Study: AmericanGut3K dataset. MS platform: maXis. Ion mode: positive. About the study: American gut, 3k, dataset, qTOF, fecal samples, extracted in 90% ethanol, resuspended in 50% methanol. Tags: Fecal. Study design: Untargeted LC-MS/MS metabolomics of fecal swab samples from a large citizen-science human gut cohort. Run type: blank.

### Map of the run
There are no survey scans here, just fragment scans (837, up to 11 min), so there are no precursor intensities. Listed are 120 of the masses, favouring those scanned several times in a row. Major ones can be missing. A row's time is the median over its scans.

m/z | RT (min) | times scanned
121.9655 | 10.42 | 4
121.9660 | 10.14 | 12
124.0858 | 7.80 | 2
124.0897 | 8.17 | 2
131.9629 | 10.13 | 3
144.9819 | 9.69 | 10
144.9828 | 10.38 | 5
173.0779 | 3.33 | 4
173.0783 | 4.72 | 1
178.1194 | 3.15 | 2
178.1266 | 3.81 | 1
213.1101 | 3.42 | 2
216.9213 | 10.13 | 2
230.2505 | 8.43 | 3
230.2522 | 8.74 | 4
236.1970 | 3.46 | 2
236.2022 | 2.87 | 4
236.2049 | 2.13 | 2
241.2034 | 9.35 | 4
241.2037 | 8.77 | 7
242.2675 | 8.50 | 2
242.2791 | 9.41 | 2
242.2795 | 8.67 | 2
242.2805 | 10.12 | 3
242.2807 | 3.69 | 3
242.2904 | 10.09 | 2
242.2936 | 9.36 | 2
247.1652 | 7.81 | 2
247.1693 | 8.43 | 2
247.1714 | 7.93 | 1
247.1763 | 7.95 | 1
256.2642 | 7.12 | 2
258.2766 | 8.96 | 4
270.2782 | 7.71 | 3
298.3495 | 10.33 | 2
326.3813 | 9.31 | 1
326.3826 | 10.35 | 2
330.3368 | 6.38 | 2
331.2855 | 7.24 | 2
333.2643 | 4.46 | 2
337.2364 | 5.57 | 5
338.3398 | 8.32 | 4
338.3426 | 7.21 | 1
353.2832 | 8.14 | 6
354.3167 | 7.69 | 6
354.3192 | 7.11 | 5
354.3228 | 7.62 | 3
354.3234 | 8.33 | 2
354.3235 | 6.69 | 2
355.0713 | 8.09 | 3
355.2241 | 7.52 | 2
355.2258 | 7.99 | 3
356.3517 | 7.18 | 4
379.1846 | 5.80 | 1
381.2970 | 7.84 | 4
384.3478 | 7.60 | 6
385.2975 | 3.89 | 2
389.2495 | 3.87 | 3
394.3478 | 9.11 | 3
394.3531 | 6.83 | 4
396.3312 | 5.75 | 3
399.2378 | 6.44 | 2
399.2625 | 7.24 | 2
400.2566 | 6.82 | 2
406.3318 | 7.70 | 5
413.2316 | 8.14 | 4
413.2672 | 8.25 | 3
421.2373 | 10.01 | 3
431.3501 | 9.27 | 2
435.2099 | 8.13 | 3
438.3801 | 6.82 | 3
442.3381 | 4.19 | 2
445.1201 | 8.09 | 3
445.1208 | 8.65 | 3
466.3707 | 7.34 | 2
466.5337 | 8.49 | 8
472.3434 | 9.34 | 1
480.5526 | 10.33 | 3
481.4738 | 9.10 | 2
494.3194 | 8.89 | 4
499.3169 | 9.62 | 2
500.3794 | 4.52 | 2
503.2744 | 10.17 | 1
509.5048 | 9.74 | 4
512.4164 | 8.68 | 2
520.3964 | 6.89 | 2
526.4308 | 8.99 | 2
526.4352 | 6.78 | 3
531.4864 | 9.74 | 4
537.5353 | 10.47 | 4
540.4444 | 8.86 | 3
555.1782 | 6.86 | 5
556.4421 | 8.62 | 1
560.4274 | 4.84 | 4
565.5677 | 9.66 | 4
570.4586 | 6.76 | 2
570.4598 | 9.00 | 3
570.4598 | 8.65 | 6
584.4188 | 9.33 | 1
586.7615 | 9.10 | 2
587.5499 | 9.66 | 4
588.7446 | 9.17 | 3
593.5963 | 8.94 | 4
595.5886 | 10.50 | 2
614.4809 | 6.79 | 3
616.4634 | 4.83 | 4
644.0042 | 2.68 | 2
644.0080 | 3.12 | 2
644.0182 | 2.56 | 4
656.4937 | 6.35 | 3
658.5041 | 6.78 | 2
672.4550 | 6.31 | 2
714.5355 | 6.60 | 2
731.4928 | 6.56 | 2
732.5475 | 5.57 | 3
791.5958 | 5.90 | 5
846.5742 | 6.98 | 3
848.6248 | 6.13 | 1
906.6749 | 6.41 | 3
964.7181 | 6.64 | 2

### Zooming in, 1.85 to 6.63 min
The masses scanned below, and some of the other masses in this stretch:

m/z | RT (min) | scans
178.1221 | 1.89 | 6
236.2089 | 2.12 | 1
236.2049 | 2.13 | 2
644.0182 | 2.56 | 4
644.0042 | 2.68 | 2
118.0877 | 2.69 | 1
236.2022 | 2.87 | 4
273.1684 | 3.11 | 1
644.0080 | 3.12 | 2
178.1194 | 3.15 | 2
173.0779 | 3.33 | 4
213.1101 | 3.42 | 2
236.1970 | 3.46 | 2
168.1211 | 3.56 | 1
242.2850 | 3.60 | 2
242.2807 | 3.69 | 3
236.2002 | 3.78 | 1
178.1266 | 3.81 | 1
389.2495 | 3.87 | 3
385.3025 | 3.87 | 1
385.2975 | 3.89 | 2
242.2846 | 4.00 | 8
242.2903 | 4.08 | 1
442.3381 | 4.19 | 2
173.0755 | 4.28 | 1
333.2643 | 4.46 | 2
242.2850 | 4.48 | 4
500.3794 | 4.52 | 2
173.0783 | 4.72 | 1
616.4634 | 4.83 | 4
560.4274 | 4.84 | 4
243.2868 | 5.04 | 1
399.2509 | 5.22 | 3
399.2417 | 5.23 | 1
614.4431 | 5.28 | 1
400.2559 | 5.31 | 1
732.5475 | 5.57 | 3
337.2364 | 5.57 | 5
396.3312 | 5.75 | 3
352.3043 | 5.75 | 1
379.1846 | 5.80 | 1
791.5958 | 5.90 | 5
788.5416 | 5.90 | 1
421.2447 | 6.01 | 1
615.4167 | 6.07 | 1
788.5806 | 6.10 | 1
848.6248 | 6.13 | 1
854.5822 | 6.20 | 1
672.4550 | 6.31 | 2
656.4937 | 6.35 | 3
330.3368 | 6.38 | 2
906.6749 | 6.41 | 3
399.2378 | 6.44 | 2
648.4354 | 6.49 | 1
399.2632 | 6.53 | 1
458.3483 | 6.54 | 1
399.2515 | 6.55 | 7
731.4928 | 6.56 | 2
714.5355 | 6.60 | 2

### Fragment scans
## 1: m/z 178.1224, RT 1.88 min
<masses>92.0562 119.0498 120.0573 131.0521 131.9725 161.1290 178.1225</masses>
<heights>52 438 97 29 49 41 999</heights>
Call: The ion is C11H16NO+. (p = 1.00).
Peak formulas, by exact mass: 119.0498 = C8H7O+ (loss of C3H9N); 120.0573 = C8H8O+•; 178.1225 = C11H16NO+ (precursor)

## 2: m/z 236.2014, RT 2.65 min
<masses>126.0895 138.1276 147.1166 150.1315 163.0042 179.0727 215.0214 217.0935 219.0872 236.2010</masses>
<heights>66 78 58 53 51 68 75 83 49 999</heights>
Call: Tentative composition C15H26NO+. A better scan would help confirm this.

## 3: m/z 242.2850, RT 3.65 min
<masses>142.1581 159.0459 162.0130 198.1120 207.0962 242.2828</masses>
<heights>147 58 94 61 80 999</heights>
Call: The ion is C16H36N+.

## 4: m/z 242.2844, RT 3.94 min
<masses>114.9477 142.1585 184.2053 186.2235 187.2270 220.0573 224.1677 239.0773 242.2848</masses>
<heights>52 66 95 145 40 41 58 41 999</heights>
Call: The ion is C16H36N+.

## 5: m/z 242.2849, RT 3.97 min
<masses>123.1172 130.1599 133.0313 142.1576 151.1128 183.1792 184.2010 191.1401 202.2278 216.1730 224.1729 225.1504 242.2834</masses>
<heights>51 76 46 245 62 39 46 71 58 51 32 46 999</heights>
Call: Tentative composition C16H36N+. A better scan would help confirm this.

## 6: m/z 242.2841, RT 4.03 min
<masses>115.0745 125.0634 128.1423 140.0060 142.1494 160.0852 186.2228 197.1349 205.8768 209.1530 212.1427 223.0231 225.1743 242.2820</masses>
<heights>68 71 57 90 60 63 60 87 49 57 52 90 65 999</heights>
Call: The ion is C16H36N+.

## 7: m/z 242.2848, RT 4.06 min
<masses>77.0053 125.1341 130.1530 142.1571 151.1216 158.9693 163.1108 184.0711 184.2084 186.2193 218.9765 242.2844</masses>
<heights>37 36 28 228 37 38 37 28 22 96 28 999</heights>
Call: Tentative composition C16H36N+. A better scan would help confirm this.

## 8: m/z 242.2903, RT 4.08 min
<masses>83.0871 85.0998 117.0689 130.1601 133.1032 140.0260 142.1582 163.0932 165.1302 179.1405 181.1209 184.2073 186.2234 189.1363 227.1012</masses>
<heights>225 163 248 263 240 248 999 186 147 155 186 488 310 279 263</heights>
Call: No confident formula. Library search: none.

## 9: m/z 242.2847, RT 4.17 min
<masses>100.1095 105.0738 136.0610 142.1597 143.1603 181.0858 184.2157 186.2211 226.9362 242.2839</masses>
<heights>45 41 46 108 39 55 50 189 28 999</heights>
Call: The ion is C16H36N+.

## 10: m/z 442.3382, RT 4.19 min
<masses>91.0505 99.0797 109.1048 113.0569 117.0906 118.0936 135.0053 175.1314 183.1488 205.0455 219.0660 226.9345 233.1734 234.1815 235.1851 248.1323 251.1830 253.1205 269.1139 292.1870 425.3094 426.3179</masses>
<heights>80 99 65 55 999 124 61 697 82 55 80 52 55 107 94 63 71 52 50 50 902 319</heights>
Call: [M+NH4]+ of C21H44O8; a weak lead is PPG (7), CC(O)COC(C)COC(C)COC(C)COC(C)COC(C)COC(C)CO or something close to it. (p = 0.55).
Structure candidates for C21H44O8 [M+NH4]+, most likely first: PPG (7), CC(O)COC(C)COC(C)COC(C)COC(C)COC(C)COC(C)CO 0.22; OCCCOCCCOCCCOCCCOCCCOCCCOCCCO 0.10; CC(O)COCC(C)OCC(C)OCC(C)OCC(C)OCC(C)OCC(C)O 0.05; not listed 0.63
Peak formulas, by exact mass: 99.0797 = C6H11O+; 117.0906 = C6H13O2+; 175.1314 = C9H19O3+; 233.1734 = C12H25O4+; 425.3094 = C21H45O8+ (loss of NH3)

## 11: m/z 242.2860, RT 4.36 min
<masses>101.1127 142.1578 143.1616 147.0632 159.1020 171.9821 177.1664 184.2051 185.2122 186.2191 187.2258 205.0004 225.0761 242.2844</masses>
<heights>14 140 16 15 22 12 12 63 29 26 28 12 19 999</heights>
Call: Tentatively Tetrabutylammonium, CCCC[N+](CCCC)(CCCC)CCCC (C16H36N, [M]+). A better scan would help confirm this. (p = 0.62).
Structure candidates for C16H36N [M]+, most likely first: Tetrabutylammonium, CCCC[N+](CCCC)(CCCC)CCCC 0.62; not listed 0.38
Peak formulas, by exact mass: 142.1578 = C9H20N+ (loss of C7H16); 184.2051 = C12H26N+ (loss of C4H10); 242.2844 = C16H36N+ (precursor)

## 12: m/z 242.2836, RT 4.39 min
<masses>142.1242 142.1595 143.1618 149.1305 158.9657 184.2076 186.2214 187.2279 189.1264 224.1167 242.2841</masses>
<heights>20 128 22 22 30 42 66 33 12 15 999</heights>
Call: Likely Tetrabutylammonium, CCCC[N+](CCCC)(CCCC)CCCC (C16H36N, [M]+). A better scan would help confirm this. (p = 0.80).
Structure candidates for C16H36N [M]+, most likely first: Tetrabutylammonium, CCCC[N+](CCCC)(CCCC)CCCC 0.80; not listed 0.20
Peak formulas, by exact mass: 142.1595 = C9H20N+ (loss of C7H16); 186.2214 = C12H28N+ (loss of C4H8); 242.2841 = C16H36N+ (precursor)

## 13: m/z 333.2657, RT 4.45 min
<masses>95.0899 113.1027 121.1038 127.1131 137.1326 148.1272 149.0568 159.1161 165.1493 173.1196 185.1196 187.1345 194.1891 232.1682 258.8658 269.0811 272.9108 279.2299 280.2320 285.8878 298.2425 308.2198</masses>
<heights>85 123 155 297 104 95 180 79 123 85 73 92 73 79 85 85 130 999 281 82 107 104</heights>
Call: Tentative composition C18H37O5+. A better scan would help confirm this.

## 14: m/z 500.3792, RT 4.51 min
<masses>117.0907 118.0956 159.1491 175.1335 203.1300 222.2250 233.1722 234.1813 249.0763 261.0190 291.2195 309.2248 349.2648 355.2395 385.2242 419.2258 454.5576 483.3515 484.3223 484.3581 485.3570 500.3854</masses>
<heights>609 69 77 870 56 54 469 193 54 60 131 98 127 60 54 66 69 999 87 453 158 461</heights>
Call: [M+NH4]+ of C24H50O9; probably PPG (8), CC(O)COC(C)COC(C)COC(C)COC(C)COC(C)COC(C)COC(C)CO or a near isomer. (p = 0.89).
Structure candidates for C24H50O9 [M+NH4]+, most likely first: PPG (8), CC(O)COC(C)COC(C)COC(C)COC(C)COC(C)COC(C)COC(C)CO 0.44; CC(O)COC(C)COC(C)COC(C)COCC(C)OCC(C)OCC(C)OCC(C)O 0.08; OCCCOCCCOCCCOCCCOCCCOCCCOCCCOCCCO 0.04; not listed 0.44
Peak formulas, by exact mass: 117.0907 = C6H13O2+; 175.1335 = C9H19O3+; 309.2248 = C15H33O6+ (loss of C9H21NO3); 483.3515 = C24H51O9+ (loss of NH3)

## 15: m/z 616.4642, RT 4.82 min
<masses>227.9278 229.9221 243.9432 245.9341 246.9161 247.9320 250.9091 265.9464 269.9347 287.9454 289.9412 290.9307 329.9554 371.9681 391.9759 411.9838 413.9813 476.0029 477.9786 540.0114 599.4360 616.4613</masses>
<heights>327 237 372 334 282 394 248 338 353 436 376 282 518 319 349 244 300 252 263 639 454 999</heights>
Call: Tentative composition C30H66NO11+. A better scan would help confirm this. Some main peaks are unassigned, so the spectrum may be mixed.

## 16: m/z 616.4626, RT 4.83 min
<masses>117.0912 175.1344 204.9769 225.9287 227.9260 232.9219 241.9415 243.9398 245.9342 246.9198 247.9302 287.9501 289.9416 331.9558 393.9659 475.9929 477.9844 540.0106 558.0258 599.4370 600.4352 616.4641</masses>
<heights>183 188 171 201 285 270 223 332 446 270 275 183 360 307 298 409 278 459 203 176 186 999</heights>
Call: Tentative composition C30H66NO11+. A better scan would help confirm this. Some main peaks are unassigned, so the spectrum may be mixed.

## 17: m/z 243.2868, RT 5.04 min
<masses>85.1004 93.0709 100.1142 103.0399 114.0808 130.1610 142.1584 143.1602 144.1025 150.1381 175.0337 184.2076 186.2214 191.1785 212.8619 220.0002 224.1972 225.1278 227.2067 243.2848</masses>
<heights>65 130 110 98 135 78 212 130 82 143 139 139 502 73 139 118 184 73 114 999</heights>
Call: Tentative composition C16H36N+. The selected precursor is its M+1 isotope peak.

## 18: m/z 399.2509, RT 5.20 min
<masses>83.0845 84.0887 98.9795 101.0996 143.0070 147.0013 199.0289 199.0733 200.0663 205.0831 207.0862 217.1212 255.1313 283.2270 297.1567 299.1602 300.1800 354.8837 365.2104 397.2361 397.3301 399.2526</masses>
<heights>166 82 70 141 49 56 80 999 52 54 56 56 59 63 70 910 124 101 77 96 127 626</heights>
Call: Likely Tri(butoxyethyl)phosphate, CCCCOCCOP(=O)(OCCOCCCC)OCCOCCCC (C18H39O7P, [M+H]+). (p = 0.85).
Structure candidates for C18H39O7P [M+H]+, most likely first: Tri(butoxyethyl)phosphate, CCCCOCCOP(=O)(OCCOCCCC)OCCOCCCC 0.85; tris[2-(2-methylpropoxy)ethyl] phosphate, CC(C)COCCOP(=O)(OCCOCC(C)C)OCCOCC(C)C 0.03; not listed 0.12
Peak formulas, by exact mass: 83.0845 = C6H11+; 199.0733 = C6H16O5P+; 217.1212 = C14H17O2+; 283.2270 = C17H31O3+; 299.1602 = C12H28O6P+ (loss of C6H12O); 365.2104 = C17H34O6P+; 399.2526 = C18H40O7P+ (precursor)

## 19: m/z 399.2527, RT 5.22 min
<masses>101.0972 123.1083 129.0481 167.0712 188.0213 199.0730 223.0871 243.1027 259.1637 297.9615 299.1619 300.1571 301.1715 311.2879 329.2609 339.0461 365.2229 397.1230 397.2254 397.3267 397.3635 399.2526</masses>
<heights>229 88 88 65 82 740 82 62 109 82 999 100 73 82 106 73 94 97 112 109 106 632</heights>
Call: Tentatively Tri(butoxyethyl)phosphate, CCCCOCCOP(=O)(OCCOCCCC)OCCOCCCC (C18H39O7P, [M+H]+). (p = 0.58).
Structure candidates for C18H39O7P [M+H]+, most likely first: Tri(butoxyethyl)phosphate, CCCCOCCOP(=O)(OCCOCCCC)OCCOCCCC 0.63; tris[1-(2-methylpropoxy)ethyl] phosphate, CC(C)COC(C)OP(=O)(OC(C)OCC(C)C)OC(C)OCC(C)C 0.05; not listed 0.32
Peak formulas, by exact mass: 199.0730 = C6H16O5P+; 299.1619 = C12H28O6P+ (loss of C6H12O); 399.2526 = C18H40O7P+ (precursor)

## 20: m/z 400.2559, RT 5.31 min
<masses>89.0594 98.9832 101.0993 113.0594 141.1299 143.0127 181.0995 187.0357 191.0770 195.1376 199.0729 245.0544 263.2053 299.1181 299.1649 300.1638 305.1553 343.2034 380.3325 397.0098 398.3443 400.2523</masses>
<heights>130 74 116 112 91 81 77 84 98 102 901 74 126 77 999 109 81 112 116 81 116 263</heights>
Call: Low-mass fragments fit 89.0594 C4H9O2+. No confident formula. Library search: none.

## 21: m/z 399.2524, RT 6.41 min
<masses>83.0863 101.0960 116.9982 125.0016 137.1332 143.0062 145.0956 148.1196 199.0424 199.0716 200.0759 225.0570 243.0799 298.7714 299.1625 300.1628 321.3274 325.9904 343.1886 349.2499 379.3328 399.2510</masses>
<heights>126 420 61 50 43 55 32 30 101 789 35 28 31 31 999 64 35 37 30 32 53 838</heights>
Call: [M+H]+ of C18H39O7P. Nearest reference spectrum Tri(butoxyethyl)phosphate, C(CC)COCCOP(=O)(OCCOCCCC)OCCOCCCC; the fit is partial, so an isomer is as likely.
Peak formulas, by exact mass: 83.0863 = C6H11+; 101.0960 = C6H13O+; 199.0716 = C6H16O5P+; 299.1625 = C12H28O6P+ (loss of C6H12O); 399.2510 = C18H40O7P+ (precursor)

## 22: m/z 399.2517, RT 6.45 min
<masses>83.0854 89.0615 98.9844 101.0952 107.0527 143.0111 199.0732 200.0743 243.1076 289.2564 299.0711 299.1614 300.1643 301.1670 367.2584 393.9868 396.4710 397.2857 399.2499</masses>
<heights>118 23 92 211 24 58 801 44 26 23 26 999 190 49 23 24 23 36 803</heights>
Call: [M+H]+ of C18H39O7P. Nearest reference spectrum Tri(butoxyethyl)phosphate, CCCCOCCOP(=O)(OCCOCCCC)OCCOCCCC; the fit is partial, so an isomer is as likely.
Peak formulas, by exact mass: 83.0854 = C6H11+; 98.9844 = H4O4P+; 101.0952 = C6H13O+; 143.0111 = C2H8O5P+; 199.0732 = C6H16O5P+; 299.1614 = C12H28O6P+ (loss of C6H12O); 399.2499 = C18H40O7P+ (precursor)

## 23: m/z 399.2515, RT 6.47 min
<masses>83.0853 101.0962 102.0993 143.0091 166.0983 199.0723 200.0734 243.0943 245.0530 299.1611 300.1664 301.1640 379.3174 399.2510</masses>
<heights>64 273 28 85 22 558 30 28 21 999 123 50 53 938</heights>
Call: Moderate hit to Tri(butoxyethyl)phosphate, CCCCOCCOP(=O)(OCCOCCCC)OCCOCCCC; C18H39O7P as [M+H]+. The formula is firmer than the structure.
Peak formulas, by exact mass: 83.0853 = C6H11+; 101.0962 = C6H13O+; 143.0091 = C2H8O5P+; 199.0723 = C6H16O5P+; 299.1611 = C12H28O6P+ (loss of C6H12O); 399.2510 = C18H40O7P+ (precursor)

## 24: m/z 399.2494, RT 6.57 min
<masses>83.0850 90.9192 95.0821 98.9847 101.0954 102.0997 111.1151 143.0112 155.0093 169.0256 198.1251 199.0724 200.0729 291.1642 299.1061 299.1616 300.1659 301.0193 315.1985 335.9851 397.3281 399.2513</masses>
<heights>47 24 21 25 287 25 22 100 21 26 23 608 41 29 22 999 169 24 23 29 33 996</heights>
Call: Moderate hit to Tri(butoxyethyl)phosphate, CCCCOCCOP(=O)(OCCOCCCC)OCCOCCCC; C18H39O7P as [M+H]+. The formula is firmer than the structure.
Peak formulas, by exact mass: 83.0850 = C6H11+; 98.9847 = H4O4P+; 101.0954 = C6H13O+; 199.0724 = C6H16O5P+; 299.1616 = C12H28O6P+ (loss of C6H12O); 399.2513 = C18H40O7P+ (precursor)

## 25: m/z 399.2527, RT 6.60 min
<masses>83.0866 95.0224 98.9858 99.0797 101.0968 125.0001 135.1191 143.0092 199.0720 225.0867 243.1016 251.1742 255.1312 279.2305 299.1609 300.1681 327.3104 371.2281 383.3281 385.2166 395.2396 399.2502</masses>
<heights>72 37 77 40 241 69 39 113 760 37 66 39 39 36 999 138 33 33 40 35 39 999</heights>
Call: [M+H]+ of C18H39O7P. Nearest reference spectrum Tri(butoxyethyl)phosphate, P(=O)(OCCOCCCC)(OCCOCCCC)OCCOCCCC; the fit is partial, so an isomer is as likely.
Peak formulas, by exact mass: 101.0968 = C6H13O+; 125.0001 = C2H6O4P+; 143.0092 = C2H8O5P+; 199.0720 = C6H16O5P+; 299.1609 = C12H28O6P+ (loss of C6H12O); 399.2502 = C18H40O7P+ (precursor)

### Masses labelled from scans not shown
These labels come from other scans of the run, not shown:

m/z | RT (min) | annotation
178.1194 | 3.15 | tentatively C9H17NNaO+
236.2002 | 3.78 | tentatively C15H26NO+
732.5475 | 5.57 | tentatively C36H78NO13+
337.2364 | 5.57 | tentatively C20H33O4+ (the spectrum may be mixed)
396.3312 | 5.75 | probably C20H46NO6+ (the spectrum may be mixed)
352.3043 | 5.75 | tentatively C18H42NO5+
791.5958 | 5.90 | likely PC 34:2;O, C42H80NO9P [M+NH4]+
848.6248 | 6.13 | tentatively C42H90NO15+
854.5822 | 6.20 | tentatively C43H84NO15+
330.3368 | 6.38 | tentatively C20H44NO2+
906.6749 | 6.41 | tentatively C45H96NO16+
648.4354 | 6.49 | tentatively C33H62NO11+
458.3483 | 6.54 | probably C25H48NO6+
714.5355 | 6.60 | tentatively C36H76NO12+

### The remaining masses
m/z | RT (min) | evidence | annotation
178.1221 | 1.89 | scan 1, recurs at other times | C11H16NO+ (perhaps background, or a peak's tail)
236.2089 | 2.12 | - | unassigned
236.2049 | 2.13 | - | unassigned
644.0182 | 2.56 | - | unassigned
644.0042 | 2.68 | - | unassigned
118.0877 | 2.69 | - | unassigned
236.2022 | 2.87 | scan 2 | tentatively C15H26NO+
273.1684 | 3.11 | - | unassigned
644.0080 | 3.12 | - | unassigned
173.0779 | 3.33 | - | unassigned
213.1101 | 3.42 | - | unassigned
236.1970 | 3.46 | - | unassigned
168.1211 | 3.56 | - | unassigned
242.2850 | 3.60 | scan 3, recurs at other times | probably C16H36N+ (perhaps background, or a peak's tail)
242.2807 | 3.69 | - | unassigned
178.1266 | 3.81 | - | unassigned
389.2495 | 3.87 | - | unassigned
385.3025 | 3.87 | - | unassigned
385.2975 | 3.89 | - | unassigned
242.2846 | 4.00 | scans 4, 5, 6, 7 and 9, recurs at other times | probably C16H36N+ (perhaps background, or a peak's tail)
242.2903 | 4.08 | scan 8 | unassigned
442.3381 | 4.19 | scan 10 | tentatively PPG (7) or an isomer, C21H44O8 [M+NH4]+, usually a lab contaminant
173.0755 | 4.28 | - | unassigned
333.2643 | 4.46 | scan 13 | tentatively C18H37O5+
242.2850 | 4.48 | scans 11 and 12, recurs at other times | likely Tetrabutylammonium, C16H36N [M]+, usually a lab contaminant (perhaps background, or a peak's tail)
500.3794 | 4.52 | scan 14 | likely PPG (8) or an isomer, C24H50O9 [M+NH4]+, usually a lab contaminant
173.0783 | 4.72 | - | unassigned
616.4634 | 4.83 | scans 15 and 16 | tentatively C30H66NO11+ (the spectrum may be mixed)
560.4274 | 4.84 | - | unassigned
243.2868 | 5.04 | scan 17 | perhaps an isotope peak of C16H36N+
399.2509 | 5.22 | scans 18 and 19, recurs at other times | likely Tri(butoxyethyl)phosphate, C18H39O7P [M+H]+, usually a lab contaminant (perhaps background, or a peak's tail)
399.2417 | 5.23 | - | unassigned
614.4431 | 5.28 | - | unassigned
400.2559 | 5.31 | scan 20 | unassigned
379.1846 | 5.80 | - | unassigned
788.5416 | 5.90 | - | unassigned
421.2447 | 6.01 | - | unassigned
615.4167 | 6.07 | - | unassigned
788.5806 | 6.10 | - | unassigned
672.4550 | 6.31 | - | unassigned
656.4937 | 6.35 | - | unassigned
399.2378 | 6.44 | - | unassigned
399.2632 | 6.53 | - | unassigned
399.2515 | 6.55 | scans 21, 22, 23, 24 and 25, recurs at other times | tentatively Tri(butoxyethyl)phosphate or an isomer, C18H39O7P [M+H]+, usually a lab contaminant (perhaps background, or a peak's tail)
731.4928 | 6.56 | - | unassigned